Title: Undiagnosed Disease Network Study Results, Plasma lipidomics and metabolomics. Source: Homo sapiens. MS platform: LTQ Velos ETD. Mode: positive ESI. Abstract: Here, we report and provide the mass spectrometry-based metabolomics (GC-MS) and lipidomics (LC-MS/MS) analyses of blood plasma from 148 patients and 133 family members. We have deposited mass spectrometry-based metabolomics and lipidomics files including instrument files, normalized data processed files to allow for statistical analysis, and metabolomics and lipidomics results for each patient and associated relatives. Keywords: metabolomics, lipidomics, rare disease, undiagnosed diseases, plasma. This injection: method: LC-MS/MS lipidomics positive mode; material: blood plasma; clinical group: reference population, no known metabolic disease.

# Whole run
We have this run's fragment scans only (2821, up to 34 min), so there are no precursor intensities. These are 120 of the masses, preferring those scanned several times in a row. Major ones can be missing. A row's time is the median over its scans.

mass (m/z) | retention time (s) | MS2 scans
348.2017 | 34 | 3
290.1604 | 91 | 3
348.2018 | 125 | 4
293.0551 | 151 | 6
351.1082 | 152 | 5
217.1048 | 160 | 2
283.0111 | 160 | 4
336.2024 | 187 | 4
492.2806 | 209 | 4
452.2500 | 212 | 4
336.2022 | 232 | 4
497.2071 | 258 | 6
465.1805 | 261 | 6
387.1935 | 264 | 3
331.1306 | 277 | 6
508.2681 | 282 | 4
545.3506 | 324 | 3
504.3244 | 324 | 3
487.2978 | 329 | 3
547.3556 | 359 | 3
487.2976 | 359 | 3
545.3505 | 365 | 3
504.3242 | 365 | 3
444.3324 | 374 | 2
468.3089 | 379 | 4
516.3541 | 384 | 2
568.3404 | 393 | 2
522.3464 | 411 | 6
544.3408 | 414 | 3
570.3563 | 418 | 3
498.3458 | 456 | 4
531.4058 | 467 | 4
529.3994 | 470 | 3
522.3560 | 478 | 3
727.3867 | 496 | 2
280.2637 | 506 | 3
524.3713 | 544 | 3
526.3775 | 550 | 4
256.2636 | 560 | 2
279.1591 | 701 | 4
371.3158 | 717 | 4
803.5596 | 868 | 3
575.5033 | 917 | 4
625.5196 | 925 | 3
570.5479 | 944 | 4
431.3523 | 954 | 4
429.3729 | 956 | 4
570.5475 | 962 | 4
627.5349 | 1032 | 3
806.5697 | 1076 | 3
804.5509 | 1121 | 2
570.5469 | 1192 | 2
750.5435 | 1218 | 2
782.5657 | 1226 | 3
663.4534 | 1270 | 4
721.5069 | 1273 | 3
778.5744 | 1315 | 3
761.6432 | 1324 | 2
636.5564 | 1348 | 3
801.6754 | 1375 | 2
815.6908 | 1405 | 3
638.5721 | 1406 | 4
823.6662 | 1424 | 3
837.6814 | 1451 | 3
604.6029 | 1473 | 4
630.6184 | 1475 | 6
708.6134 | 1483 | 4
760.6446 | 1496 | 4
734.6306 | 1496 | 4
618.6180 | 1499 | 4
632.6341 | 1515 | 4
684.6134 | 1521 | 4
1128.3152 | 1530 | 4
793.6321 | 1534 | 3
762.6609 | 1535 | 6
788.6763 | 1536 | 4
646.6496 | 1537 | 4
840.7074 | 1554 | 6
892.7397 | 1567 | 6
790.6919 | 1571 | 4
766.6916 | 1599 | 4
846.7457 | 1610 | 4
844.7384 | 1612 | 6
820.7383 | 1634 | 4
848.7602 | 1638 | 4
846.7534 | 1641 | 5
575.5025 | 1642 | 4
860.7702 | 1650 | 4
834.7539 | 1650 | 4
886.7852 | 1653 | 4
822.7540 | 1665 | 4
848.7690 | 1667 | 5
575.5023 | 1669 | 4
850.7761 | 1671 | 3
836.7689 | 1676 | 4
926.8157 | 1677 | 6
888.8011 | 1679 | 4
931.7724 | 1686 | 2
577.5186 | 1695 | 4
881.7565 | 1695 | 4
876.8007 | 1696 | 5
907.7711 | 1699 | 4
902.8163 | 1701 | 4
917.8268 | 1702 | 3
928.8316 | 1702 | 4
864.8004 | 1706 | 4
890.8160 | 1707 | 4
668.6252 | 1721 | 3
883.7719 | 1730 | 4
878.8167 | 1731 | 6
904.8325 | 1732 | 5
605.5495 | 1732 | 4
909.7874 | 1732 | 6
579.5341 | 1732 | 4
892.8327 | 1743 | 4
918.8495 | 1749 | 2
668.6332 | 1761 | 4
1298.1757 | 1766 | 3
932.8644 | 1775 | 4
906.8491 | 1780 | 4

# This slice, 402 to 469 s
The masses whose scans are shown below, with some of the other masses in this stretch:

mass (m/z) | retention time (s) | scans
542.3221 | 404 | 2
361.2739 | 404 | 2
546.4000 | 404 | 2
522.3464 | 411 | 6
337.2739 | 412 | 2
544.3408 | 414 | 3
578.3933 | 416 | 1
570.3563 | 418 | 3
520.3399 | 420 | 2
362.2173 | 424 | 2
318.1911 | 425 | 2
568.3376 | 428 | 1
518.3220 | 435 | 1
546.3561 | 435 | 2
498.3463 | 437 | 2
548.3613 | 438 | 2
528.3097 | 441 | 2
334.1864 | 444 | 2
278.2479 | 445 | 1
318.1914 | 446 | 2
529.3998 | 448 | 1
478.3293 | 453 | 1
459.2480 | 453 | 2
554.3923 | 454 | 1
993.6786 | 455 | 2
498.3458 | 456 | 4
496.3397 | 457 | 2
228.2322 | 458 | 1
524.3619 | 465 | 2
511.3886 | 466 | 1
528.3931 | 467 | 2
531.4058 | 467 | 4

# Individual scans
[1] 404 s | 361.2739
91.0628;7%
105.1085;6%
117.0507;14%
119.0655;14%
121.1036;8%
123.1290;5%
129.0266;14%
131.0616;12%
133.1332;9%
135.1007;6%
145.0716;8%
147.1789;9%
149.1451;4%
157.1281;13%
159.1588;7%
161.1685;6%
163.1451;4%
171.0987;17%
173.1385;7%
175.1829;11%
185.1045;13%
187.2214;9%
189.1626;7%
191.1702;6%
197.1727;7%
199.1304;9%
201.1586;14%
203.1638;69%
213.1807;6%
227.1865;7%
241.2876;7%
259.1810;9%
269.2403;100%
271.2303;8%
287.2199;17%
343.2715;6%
Ion formula probably C23H37O3+. Much of the strong signal is not assigned to this ion.

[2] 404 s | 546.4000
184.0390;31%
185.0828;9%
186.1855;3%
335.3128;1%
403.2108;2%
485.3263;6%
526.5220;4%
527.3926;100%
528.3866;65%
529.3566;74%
Ion formula C29H56NO8+; adduct and structure open. This scan alone may not settle the call.

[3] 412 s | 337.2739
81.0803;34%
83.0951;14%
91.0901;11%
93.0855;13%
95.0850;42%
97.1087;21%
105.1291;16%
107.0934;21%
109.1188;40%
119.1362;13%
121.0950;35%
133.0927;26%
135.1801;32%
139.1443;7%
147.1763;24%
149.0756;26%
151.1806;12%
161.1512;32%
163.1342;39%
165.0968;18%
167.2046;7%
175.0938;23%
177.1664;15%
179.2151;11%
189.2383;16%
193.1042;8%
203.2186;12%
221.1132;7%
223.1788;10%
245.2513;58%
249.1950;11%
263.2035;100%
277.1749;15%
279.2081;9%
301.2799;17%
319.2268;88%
Ion formula probably C21H37O3+. Much of the strong signal is not assigned to this ion.

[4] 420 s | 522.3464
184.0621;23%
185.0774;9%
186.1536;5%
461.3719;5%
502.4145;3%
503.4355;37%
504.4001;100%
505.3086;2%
Ion formula probably C26H51NO7P+. What was isolated is the M+2 isotope of that ion.

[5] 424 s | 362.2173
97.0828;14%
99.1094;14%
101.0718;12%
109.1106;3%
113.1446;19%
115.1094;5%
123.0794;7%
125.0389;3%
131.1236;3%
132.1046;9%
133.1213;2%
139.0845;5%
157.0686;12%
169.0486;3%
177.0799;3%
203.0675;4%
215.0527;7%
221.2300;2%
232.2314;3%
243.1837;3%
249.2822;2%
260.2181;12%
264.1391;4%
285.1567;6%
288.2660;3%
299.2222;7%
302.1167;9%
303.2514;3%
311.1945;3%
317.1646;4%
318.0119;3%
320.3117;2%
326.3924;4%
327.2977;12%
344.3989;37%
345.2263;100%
Ion formula C17H32NO7+; adduct and structure open. This scan alone may not settle the call. Much of the strong signal is not assigned to this ion.

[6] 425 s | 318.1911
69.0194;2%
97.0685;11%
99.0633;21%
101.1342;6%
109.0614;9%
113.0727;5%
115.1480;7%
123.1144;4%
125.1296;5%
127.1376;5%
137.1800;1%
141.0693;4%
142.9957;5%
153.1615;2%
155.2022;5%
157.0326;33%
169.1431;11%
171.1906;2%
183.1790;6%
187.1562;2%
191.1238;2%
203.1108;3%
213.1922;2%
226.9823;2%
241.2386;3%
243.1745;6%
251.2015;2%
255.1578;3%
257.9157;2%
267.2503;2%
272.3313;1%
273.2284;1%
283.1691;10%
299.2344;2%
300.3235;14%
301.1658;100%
Ion C15H28NO6+, likely [M+NH4]+ of C15H24O6; structure open. This scan alone may not settle the call.
Possible structures for C15H24O6 [M+NH4]+ (probability):
CC=COC1C(C2COC(C)(C)O2)OC2OC(C)(C)OC21 (10%)
other (90%)
Fragment ions:
m/z 115.1480 C8H19+
m/z 141.0693 C11H9+
m/z 301.1658 C15H25O6+ (NH3 lost)

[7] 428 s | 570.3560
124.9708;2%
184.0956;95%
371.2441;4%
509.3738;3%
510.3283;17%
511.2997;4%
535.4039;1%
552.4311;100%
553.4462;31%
Ion formula probably C30H53NO7P+. This scan alone may not settle the call. Much of the strong signal is not assigned to this ion.

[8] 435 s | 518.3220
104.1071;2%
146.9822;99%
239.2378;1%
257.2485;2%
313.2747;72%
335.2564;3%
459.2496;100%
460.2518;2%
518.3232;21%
Tentatively the lipid LPC 16:0 (C24H50NO7P, [M+Na]+).
Fragment ions:
m/z 146.9822 C2H5NaO4P+
m/z 313.2747 C19H37O3+
m/z 459.2496 C21H41NaO7P+ (C3H9N lost)
m/z 518.3232 C24H50NNaO7P+ precursor

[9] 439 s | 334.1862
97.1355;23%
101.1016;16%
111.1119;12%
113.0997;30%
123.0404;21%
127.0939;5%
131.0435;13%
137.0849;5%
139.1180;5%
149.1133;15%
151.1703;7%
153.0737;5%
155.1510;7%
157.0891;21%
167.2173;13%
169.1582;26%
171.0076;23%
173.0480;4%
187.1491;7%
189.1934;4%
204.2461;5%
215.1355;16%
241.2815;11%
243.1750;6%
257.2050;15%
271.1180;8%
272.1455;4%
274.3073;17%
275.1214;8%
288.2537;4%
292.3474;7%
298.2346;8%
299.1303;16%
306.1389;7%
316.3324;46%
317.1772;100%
Ion formula C15H28NO7+; adduct and structure open. This scan alone may not settle the call. Much of the strong signal is not assigned to this ion.

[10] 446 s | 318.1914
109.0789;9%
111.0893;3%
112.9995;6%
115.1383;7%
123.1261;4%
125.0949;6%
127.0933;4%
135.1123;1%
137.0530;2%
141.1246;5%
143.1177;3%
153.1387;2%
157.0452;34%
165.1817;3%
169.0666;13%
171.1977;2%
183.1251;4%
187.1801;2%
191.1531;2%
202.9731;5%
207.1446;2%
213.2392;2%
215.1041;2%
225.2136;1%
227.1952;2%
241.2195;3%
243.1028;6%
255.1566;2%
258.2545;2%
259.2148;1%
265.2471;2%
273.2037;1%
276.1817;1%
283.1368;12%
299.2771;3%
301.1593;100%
Ion formula C15H28NO6+; adduct and structure open. This scan alone may not settle the call. Much of the strong signal is not assigned to this ion.

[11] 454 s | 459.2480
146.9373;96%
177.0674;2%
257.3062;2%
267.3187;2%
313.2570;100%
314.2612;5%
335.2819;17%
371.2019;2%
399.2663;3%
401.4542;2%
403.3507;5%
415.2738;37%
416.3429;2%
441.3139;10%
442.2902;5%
Ion formula probably C21H41NaO7P+. This scan alone may not settle the call.

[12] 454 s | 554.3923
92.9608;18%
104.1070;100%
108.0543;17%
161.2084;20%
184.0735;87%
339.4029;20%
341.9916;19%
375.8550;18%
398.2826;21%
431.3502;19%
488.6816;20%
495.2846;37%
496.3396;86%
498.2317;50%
Ion formula probably C26H57N3O7P+. This scan alone may not settle the call.
Fragment ions:
m/z 104.1070 C5H14NO+
m/z 184.0735 C5H15NO4P+
m/z 496.3396 C24H51NO7P+ (C2H6N2 lost)

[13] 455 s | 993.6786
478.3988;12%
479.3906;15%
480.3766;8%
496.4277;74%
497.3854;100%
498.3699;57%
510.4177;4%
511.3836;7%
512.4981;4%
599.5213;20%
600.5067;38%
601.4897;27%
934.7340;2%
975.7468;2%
Ion formula probably C48H101N2O14P2+. What was isolated is the M+2 isotope of that ion.

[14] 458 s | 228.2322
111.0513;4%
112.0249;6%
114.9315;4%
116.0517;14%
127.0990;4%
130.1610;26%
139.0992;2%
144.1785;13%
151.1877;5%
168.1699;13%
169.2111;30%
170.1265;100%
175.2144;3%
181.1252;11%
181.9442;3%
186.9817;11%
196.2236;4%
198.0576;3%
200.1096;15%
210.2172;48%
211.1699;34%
Ion formula probably C14H30NO+. This scan alone may not settle the call. Much of the strong signal is not assigned to this ion.

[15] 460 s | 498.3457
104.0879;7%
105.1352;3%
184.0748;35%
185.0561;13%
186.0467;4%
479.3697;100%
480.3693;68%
Ion formula probably C24H51NO7P+. What was isolated is the M+2 isotope of that ion.

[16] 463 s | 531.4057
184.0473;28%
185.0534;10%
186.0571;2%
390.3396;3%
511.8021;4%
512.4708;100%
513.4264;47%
Ion formula probably C33H55O5+. This scan alone may not settle the call. Much of the strong signal is not assigned to this ion.

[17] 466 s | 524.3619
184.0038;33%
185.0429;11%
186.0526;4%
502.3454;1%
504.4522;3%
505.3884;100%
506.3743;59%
Ion formula C26H53NO7P+; adduct and structure open. What was isolated is the M+2 isotope of that ion.

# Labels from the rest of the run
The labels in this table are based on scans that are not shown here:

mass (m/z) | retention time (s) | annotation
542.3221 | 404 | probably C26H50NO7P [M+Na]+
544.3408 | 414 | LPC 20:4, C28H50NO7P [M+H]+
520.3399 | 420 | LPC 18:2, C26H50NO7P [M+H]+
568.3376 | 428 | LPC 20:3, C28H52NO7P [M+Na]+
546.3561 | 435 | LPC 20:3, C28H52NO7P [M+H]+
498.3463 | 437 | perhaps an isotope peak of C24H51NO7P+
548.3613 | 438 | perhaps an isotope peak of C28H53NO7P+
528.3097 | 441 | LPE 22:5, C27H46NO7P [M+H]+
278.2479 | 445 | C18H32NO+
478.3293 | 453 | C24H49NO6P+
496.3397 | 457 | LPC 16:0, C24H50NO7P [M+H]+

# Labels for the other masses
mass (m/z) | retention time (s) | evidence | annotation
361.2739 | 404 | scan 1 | tentatively C23H37O3+ (the spectrum may be mixed)
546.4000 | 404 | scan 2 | probably C29H56NO8+
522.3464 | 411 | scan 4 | perhaps an isotope peak of C26H51NO7P+
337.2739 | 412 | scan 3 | tentatively C21H37O3+ (the spectrum may be mixed)
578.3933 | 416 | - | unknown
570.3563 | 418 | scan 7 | tentatively C30H53NO7P+ (the spectrum may be mixed)
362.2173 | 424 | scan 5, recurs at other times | probably C17H32NO7+ (the spectrum may be mixed) (perhaps background, or a peak's tail)
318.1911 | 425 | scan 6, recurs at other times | probably C15H24O6 [M+NH4]+ (perhaps background, or a peak's tail)
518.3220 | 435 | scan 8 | tentatively LPC 16:0, C24H50NO7P [M+Na]+
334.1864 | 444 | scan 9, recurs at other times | probably C15H28NO7+ (the spectrum may be mixed) (perhaps background, or a peak's tail)
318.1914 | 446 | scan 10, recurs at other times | probably C15H28NO6+ (the spectrum may be mixed) (perhaps background, or a peak's tail)
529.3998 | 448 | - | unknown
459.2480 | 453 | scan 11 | tentatively C21H41NaO7P+
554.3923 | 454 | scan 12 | tentatively C26H57N3O7P+
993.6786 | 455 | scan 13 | perhaps an isotope peak of C48H101N2O14P2+
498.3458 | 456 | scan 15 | perhaps an isotope peak of C24H51NO7P+
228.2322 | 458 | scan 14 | tentatively C14H30NO+ (the spectrum may be mixed)
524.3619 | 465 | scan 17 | perhaps an isotope peak of C26H53NO7P+
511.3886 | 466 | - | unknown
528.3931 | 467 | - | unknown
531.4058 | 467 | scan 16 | tentatively C33H55O5+ (the spectrum may be mixed)